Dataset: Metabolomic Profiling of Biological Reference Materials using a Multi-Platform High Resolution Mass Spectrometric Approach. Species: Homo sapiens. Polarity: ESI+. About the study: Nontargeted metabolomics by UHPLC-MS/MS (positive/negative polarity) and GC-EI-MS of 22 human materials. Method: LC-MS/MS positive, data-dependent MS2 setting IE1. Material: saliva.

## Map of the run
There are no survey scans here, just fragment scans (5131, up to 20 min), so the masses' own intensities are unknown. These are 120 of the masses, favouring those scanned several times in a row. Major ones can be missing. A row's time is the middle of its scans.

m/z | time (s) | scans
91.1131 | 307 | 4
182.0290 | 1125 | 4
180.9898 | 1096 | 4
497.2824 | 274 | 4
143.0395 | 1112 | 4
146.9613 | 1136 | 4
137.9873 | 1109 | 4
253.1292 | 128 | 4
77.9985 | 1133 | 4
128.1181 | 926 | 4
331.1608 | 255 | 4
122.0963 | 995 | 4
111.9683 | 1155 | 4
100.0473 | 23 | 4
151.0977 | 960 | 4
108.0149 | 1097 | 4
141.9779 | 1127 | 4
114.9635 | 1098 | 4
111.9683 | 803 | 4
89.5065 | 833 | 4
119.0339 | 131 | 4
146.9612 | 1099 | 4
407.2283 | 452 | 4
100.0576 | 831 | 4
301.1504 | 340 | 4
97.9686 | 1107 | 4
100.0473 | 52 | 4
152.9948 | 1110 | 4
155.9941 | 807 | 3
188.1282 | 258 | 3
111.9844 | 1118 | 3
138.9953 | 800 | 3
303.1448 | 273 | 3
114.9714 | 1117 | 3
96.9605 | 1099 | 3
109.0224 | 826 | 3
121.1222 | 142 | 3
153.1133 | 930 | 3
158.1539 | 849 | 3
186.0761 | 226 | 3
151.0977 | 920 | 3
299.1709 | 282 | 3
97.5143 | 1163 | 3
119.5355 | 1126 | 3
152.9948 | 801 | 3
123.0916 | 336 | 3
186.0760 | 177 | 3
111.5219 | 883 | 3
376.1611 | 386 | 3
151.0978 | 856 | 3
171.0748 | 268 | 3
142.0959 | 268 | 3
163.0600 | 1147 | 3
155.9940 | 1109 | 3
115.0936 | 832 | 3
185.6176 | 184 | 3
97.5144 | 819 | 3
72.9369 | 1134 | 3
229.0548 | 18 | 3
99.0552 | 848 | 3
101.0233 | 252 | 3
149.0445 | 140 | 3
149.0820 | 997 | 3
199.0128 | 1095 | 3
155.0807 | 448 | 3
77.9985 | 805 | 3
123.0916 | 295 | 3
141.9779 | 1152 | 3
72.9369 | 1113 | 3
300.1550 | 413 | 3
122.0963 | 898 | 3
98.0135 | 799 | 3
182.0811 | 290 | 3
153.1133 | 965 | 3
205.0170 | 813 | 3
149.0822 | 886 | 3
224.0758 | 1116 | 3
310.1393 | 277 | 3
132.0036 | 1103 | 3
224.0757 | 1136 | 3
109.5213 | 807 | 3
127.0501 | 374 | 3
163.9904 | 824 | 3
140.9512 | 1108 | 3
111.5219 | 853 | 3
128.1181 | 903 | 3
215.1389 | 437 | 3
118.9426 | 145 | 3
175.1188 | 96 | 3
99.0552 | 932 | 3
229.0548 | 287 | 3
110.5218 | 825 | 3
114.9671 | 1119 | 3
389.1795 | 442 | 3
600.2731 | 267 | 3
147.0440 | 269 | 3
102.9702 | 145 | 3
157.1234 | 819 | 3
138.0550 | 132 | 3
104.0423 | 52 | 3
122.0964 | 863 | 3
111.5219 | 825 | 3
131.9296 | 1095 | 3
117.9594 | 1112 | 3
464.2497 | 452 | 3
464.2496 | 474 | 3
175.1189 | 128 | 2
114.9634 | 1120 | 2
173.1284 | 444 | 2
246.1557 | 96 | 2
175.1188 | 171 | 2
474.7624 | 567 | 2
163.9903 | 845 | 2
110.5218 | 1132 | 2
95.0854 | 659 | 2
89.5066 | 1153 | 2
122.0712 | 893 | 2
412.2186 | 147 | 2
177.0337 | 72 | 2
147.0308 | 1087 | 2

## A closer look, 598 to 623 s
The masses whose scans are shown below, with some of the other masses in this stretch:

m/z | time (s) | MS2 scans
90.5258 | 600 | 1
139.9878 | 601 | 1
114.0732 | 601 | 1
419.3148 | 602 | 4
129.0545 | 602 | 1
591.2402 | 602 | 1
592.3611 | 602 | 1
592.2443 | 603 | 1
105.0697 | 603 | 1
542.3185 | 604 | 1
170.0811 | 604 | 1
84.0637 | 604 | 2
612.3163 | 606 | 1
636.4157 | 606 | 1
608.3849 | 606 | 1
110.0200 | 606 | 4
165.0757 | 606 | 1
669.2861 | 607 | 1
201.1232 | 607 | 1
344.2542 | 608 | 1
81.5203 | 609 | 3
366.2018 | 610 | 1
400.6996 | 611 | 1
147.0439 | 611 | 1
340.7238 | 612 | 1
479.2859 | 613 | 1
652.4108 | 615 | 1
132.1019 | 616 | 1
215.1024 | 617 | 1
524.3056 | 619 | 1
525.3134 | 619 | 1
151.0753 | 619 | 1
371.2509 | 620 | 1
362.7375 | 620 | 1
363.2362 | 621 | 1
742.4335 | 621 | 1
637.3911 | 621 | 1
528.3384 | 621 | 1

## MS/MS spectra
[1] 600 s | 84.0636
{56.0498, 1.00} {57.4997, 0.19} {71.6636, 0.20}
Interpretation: Likely formula C4H6N2 ([M+H]+, ion C4H7N2+). The selected precursor is its M+1 isotope peak.

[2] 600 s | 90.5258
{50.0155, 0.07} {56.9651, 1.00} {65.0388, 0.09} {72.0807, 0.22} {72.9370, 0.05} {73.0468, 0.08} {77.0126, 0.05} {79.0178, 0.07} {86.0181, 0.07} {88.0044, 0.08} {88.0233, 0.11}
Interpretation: Formula: undetermined. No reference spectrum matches.

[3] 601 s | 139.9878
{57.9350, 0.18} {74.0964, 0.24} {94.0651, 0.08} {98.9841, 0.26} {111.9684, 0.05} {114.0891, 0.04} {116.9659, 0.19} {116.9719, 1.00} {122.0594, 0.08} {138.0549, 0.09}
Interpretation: Reads as inorganic or metal-containing ion.

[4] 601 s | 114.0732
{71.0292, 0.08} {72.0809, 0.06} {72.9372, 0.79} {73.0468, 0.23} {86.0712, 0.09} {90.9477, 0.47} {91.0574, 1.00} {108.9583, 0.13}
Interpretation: Formula: undetermined. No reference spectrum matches.

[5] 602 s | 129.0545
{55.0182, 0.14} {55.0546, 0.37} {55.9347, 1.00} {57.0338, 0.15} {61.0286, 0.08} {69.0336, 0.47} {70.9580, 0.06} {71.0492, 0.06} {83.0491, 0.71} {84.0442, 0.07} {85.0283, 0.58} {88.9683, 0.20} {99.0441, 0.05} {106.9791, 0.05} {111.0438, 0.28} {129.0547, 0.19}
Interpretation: Composition C6H9O3+; not identified further.
Peak formulas, by exact mass:
129.0547 C6H9O3+ precursor
111.0438 C6H7O2+ (loss of H2O)
99.0441 C5H7O2+ (loss of CH2O)
85.0283 C4H5O2+ (loss of C2H4O)
83.0491 C5H7O+ (loss of CH2O2)
71.0492 C4H7O+ (loss of C2H2O2)
69.0336 C4H5O+ (loss of C2H4O2)
61.0286 C2H5O2+ (loss of C4H4O)
57.0338 C3H5O+ (loss of C3H4O2)
55.0546 C4H7+ (loss of C2H2O3)
55.0182 C3H3O+ (loss of C3H6O2)
Possible structures for C6H10O4 [M+H-H2O]+ (probability):
0.26 Isosorbide, OC1COC2C(O)COC12
0.06 Glucal, OCC1OC=CC(O)C1O
0.68 something else

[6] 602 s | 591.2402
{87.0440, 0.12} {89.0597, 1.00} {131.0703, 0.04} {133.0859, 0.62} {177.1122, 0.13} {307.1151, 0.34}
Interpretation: Candidate ion formulas, none certain: C34H39O7S+, score 0.55; C28H40NaO12+, score 0.30. If right, neutral C34H38O7S, [M+H]+. If C34H39O7S+: assigned product ions: 307.1151 C20H19OS+, 131.0703 C6H11O3+, 87.0440 C4H7O2+. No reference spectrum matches.

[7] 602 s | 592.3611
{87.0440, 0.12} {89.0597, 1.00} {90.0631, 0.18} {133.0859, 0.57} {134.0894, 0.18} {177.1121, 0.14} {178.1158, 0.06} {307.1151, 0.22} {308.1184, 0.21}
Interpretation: Likely HO-PEG13-OH, OCCOCCOCCOCCOCCOCCOCCOCCOCCOCCOCCOCCOCCO (C26H54O14, [M+H]+). Likely class: Organooxygen compounds. The selected precursor is its M+1 isotope peak.

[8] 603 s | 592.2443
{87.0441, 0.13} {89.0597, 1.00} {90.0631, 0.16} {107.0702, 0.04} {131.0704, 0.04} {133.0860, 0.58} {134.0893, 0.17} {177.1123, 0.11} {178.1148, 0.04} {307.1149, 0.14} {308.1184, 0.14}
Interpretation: Small ions: 133.0860 C6H13O3+, 89.0597 C4H9O2+, 87.0441 C4H7O2+. Formula: undetermined. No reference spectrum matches.

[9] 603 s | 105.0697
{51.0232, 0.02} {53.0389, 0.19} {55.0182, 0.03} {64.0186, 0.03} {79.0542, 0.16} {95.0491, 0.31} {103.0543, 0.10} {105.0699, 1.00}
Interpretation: Composition C8H9+; not identified further.

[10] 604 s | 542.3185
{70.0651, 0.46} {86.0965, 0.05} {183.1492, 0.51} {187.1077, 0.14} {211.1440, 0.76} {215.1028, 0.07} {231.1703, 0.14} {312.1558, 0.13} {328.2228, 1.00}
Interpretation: Likely formula C25H43N5O8 ([M+H]+, ion C25H44N5O8+). Likely class: Polypeptides.
Peak formulas, by exact mass:
328.2228 C16H30N3O4+
312.1558 C14H22N3O5+
231.1703 C11H23N2O3+
215.1028 C9H15N2O4+
211.1440 C11H19N2O2+
187.1077 C8H15N2O3+
183.1492 C10H19N2O+
86.0965 C5H12N+
70.0651 C4H8N+
Possible structures for C25H43N5O8 [M+H]+ (probability):
0.14 CC(C)CC(NC(=O)C1CCCN1C(=O)C(NC(=O)C(N)CC(=O)O)C(C)C)C(=O)NC(C(=O)O)C(C)C (in silico)
0.06 CCC(C)C(NC(=O)C1CCCN1C(=O)C(NC(=O)C(N)CC(=O)O)C(C)C)C(=O)NC(C(=O)O)C(C)C (in silico)
0.80 something else

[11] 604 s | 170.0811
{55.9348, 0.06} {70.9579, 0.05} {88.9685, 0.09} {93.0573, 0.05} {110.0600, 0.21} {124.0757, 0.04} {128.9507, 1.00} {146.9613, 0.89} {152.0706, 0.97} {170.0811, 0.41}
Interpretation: Composition C8H12NO3+; not identified further. This ion alone may not settle the call.

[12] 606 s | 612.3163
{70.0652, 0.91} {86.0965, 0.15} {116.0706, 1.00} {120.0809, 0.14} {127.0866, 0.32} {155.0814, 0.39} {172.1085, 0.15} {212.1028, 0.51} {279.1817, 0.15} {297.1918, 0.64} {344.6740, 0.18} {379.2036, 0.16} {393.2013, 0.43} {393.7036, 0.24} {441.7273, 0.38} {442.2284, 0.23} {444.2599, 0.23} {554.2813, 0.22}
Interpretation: Small ions: 155.0814 C7H11N2O2+, 127.0866 C6H11N2O+, 120.0809 C8H10N+, 116.0706 C5H10NO2+, 86.0965 C5H12N+, 70.0652 C4H8N+. Formula: undetermined. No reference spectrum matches.

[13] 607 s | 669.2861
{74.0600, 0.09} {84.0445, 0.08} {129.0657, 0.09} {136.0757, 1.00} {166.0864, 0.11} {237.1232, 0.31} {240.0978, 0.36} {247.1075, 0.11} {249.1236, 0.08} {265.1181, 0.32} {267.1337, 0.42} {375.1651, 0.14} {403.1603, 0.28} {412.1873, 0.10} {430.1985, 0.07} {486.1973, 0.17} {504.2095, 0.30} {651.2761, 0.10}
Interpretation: Likely formula C32H40N6O10 ([M+H]+, ion C32H41N6O10+). Likely class: Polypeptides.
Peak formulas, by exact mass:
651.2761 C32H39N6O9+ (loss of H2O)
504.2095 C23H30N5O8+ (loss of C9H11NO2)
486.1973 C23H28N5O7+ (loss of C9H13NO3)
412.1873 C22H26N3O5+
267.1337 C13H19N2O4+
265.1181 C13H17N2O4+
249.1236 C13H17N2O3+
247.1075 C13H15N2O3+
240.0978 C10H14N3O4+
237.1232 C12H17N2O3+
166.0864 C9H12NO2+
136.0757 C8H10NO+
129.0657 C5H9N2O2+
84.0445 C4H6NO+
74.0600 C3H8NO+
Possible structures for C32H40N6O10 [M+H]+ (probability):
0.17 CC(O)C(NC(=O)C(Cc1ccc(O)cc1)NC(=O)C(CCC(N)=O)NC(=O)C1CCC(=O)N1)C(=O)NC(Cc1ccccc1)C(=O)O (in silico)
0.03 NC(=O)CCC(NC(=O)C1CCC(=O)N1)C(=O)NC(Cc1ccc(O)cc1)C(=O)NC(CCO)C(=O)NC(Cc1ccccc1)C(=O)O (in silico)
0.80 something else

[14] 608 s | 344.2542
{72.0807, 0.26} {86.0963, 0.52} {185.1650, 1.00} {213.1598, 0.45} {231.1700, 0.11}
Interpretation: Likely formula C17H33N3O4 ([M+H]+, ion C17H34N3O4+). Likely class: Polypeptides.
Peak formulas, by exact mass:
231.1700 C11H23N2O3+ (loss of C6H11NO)
213.1598 C11H21N2O2+ (loss of C6H13NO2)
185.1650 C10H21N2O+ (loss of C7H13NO3)
86.0963 C5H12N+
72.0807 C4H10N+
Possible structures for C17H33N3O4 [M+H]+ (probability):
0.06 Val-Ile-Ile, CCC(C)C(NC(=O)C(NC(=O)C(N)C(C)C)C(C)CC)C(=O)O
0.04 Val-Ile-Leu, CCC(C)C(NC(=O)C(N)C(C)C)C(=O)NC(CC(C)C)C(=O)O
0.03 Val-Leu-Ile, CCC(C)C(NC(=O)C(CC(C)C)NC(=O)C(N)C(C)C)C(=O)O
0.87 something else

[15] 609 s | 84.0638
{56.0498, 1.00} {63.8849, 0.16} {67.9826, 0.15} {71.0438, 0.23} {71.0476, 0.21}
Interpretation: Likely formula C4H6N2 ([M+H]+, ion C4H7N2+). The selected precursor is its M+1 isotope peak.

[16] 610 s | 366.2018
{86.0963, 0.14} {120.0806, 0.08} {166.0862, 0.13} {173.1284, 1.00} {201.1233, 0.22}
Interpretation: Tentatively Ser-Leu-Phe, CC(C)CC(NC(=O)C(N)CO)C(=O)NC(Cc1ccccc1)C(=O)O or a related isomer (C18H27N3O5, [M+H]+). Likely class: Polypeptides.
Peak formulas, by exact mass:
201.1233 C9H17N2O3+ (loss of C9H11NO2)
173.1284 C8H17N2O2+ (loss of C10H11NO3)
166.0862 C9H12NO2+
120.0806 C8H10N+
86.0963 C5H12N+
Possible structures for C18H27N3O5 [M+H]+ (probability):
0.26 Ser-Leu-Phe, CC(C)CC(NC(=O)C(N)CO)C(=O)NC(Cc1ccccc1)C(=O)O
0.07 Ser-Ile-Phe, CCC(C)C(NC(=O)C(N)CO)C(=O)NC(Cc1ccccc1)C(=O)O
0.67 something else

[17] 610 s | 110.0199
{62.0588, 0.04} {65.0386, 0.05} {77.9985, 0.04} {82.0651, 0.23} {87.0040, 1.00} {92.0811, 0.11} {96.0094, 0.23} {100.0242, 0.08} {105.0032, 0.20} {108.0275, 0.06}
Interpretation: Reads as inorganic or metal-containing ion. A better scan would help confirm this.

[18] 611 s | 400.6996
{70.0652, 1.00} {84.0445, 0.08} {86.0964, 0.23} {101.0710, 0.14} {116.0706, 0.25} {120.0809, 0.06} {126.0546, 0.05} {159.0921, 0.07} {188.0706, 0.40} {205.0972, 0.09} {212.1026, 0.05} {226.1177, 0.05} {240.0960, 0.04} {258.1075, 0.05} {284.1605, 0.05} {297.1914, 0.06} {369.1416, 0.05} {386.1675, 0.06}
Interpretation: Small ions: 159.0921 C10H11N2+, 126.0546 C6H8NO2+, 120.0809 C8H10N+, 116.0706 C5H10NO2+, 101.0710 C4H9N2O+, 86.0964 C5H12N+, 84.0445 C4H6NO+, 70.0652 C4H8N+. Formula: undetermined. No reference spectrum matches.

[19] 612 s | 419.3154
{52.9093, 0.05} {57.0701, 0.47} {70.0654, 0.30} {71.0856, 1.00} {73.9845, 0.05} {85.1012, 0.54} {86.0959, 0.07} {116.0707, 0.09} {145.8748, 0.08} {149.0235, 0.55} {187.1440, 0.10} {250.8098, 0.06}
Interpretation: Small ions: 116.0707 C5H10NO2+, 86.0959 C5H12N+, 85.1012 C6H13+, 71.0856 C5H11+, 70.0654 C4H8N+, 57.0701 C4H9+. Formula: undetermined. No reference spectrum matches.

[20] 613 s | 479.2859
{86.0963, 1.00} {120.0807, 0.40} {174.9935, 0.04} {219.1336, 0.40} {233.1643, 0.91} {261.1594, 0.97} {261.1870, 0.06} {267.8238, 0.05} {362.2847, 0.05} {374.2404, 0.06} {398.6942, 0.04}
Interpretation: Likely formula C24H38N4O6 ([M+H]+, ion C24H39N4O6+). Likely class: Polypeptides.
Peak formulas, by exact mass:
261.1594 C15H21N2O2+
233.1643 C14H21N2O+
219.1336 C9H19N2O4+
120.0807 C8H10N+
86.0963 C5H12N+

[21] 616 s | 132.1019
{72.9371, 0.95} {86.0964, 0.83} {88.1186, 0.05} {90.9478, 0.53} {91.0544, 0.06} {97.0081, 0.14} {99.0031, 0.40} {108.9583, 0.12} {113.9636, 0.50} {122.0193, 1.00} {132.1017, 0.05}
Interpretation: Likely formula C6H13NO2 ([M+H]+, ion C6H14NO2+). Much of the strong signal is not assigned to this ion.

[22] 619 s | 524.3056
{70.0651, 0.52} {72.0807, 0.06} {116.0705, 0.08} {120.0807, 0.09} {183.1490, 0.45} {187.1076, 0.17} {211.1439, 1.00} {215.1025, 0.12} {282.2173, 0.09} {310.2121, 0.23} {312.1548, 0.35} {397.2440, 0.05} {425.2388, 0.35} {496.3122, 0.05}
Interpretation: Likely formula C25H41N5O7 ([M+H]+, ion C25H42N5O7+).
Peak formulas, by exact mass:
496.3122 C24H42N5O6+ (loss of CO)
425.2388 C20H33N4O6+ (loss of C5H9NO)
397.2440 C19H33N4O5+ (loss of C6H9NO2)
312.1548 C14H22N3O5+
310.2121 C16H28N3O3+
282.2173 C15H28N3O2+
215.1025 C9H15N2O4+
211.1439 C11H19N2O2+
187.1076 C8H15N2O3+
183.1490 C10H19N2O+
120.0807 C8H10N+
116.0705 C5H10NO2+
72.0807 C4H10N+
70.0651 C4H8N+

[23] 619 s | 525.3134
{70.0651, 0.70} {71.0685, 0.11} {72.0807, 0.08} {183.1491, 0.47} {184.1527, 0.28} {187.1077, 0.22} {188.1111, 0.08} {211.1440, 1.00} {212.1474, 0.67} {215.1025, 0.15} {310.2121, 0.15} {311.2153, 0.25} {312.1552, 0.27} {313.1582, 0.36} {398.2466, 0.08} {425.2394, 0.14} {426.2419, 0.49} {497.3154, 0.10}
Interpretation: Small ions: 72.0807 C4H10N+, 70.0651 C4H8N+. Formula: undetermined. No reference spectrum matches.

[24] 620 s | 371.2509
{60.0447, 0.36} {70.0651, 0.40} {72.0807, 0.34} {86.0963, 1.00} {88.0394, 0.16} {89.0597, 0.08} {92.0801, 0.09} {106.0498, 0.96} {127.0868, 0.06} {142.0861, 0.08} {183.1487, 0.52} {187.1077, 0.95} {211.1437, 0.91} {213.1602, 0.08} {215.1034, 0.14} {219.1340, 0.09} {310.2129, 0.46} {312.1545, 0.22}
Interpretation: Small ions: 142.0861 C7H12NO2+, 127.0868 C6H11N2O+, 106.0498 C3H8NO3+, 89.0597 C4H9O2+, 88.0394 C3H6NO2+, 86.0963 C5H12N+, 72.0807 C4H10N+, 70.0651 C4H8N+, 60.0447 C2H6NO+. Formula: undetermined. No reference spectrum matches.

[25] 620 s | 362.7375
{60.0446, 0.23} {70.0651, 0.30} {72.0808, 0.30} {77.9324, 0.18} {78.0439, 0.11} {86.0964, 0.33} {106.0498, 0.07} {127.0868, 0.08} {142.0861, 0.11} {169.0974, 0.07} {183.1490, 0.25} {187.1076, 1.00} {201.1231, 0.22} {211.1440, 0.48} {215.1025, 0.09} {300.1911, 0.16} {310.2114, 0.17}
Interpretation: Small ions: 142.0861 C7H12NO2+, 127.0868 C6H11N2O+, 106.0498 C3H8NO3+, 86.0964 C5H12N+, 72.0808 C4H10N+, 70.0651 C4H8N+, 60.0446 C2H6NO+. Formula: undetermined. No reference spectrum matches.

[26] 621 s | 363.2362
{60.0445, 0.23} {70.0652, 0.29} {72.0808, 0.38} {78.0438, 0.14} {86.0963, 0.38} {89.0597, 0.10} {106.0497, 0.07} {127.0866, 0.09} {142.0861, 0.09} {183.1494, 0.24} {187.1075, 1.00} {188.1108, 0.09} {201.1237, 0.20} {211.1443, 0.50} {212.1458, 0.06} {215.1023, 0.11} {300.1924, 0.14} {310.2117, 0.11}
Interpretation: Small ions: 142.0861 C7H12NO2+, 127.0866 C6H11N2O+, 106.0497 C3H8NO3+, 89.0597 C4H9O2+, 86.0963 C5H12N+, 72.0808 C4H10N+, 70.0652 C4H8N+, 60.0445 C2H6NO+. Formula: undetermined. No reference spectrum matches.

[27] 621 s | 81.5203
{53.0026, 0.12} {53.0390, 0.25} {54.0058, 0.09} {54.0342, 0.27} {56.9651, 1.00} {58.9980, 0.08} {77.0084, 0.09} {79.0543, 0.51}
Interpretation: Formula: undetermined. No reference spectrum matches.

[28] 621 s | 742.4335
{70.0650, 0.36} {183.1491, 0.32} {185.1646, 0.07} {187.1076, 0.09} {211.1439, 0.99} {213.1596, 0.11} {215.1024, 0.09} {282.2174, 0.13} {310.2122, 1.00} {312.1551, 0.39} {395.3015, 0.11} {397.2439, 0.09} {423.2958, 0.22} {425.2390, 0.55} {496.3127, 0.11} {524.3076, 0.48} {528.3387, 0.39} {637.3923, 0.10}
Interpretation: Likely formula C34H59N7O11 ([M+H]+, ion C34H60N7O11+).
Peak formulas, by exact mass:
637.3923 C31H53N6O8+ (loss of C3H7NO3)
312.1551 C14H22N3O5+
310.2122 C16H28N3O3+
282.2174 C15H28N3O2+
215.1024 C9H15N2O4+
213.1596 C11H21N2O2+
211.1439 C11H19N2O2+
187.1076 C8H15N2O3+
185.1646 C10H21N2O+
183.1491 C10H19N2O+
70.0650 C4H8N+

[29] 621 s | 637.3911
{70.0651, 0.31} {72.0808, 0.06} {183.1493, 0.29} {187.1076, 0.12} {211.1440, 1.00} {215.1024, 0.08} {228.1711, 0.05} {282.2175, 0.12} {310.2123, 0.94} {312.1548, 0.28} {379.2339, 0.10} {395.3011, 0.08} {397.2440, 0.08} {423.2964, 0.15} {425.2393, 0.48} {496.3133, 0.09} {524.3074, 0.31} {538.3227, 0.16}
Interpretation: Likely formula C31H52N6O8 ([M+H]+, ion C31H53N6O8+).
Peak formulas, by exact mass:
538.3227 C26H44N5O7+ (loss of C5H9NO)
524.3074 C25H42N5O7+ (loss of C6H11NO)
496.3133 C24H42N5O6+ (loss of C7H11NO2)
425.2393 C20H33N4O6+
397.2440 C19H33N4O5+
312.1548 C14H22N3O5+
310.2123 C16H28N3O3+
282.2175 C15H28N3O2+
228.1711 C11H22N3O2+
215.1024 C9H15N2O4+
211.1440 C11H19N2O2+
187.1076 C8H15N2O3+
183.1493 C10H19N2O+
72.0808 C4H10N+
70.0651 C4H8N+

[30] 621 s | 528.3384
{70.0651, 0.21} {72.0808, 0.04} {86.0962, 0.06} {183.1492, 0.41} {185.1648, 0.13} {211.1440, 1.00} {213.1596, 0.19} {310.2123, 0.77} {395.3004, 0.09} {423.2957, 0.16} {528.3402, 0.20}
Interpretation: Likely formula C25H45N5O7 ([M+H]+, ion C25H46N5O7+). Likely class: Polypeptides.
Peak formulas, by exact mass:
528.3402 C25H46N5O7+ precursor
423.2957 C22H39N4O4+ (loss of C3H7NO3)
310.2123 C16H28N3O3+
213.1596 C11H21N2O2+
211.1440 C11H19N2O2+
185.1648 C10H21N2O+
183.1492 C10H19N2O+
86.0962 C5H12N+
72.0808 C4H10N+
70.0651 C4H8N+

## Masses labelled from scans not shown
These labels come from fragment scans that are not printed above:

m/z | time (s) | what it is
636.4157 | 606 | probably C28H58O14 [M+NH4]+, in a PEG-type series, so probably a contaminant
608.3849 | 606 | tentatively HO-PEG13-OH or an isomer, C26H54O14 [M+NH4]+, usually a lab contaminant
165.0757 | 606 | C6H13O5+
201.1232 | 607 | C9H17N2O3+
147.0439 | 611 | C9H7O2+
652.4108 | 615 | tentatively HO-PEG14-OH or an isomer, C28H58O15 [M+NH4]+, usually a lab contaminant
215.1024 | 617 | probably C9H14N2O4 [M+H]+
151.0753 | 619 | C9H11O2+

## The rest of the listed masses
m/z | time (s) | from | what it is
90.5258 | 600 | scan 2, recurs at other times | no label (perhaps background, or a peak's tail)
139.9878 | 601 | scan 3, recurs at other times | probably an inorganic or metal-containing ion (perhaps background, or a peak's tail)
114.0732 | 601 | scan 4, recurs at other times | no label (perhaps background, or a peak's tail)
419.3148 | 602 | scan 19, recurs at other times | no label (perhaps background, or a peak's tail)
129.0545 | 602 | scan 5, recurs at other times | C6H9O3+ (perhaps background, or a peak's tail)
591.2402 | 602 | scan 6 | no label
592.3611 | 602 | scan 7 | perhaps an isotope peak of C26H55O14+
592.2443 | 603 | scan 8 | no label
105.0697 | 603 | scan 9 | probably C8H9+
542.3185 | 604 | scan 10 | probably C25H43N5O8 [M+H]+
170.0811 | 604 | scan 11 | probably C8H12NO3+
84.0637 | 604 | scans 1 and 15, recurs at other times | perhaps an isotope peak of C4H7N2+ (perhaps background, or a peak's tail)
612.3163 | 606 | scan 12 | no label
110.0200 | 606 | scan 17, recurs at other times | probably an inorganic or metal-containing ion (perhaps background, or a peak's tail)
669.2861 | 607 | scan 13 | probably C32H40N6O10 [M+H]+
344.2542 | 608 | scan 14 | probably C17H33N3O4 [M+H]+
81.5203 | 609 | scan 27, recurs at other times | no label (perhaps background, or a peak's tail)
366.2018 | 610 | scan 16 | tentatively Ser-Leu-Phe or an isomer, C18H27N3O5 [M+H]+
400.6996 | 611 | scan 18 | no label
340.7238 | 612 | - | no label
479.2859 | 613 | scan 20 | probably C24H38N4O6 [M+H]+
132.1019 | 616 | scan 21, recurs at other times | probably C6H13NO2 [M+H]+ (the spectrum may be mixed) (perhaps background, or a peak's tail)
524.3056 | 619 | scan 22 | probably C25H41N5O7 [M+H]+
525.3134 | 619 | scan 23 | no label
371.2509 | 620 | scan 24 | no label
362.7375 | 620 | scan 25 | no label
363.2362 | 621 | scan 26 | no label
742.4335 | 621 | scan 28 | probably C34H59N7O11 [M+H]+
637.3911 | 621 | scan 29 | probably C31H52N6O8 [M+H]+
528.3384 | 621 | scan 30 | probably C25H45N5O7 [M+H]+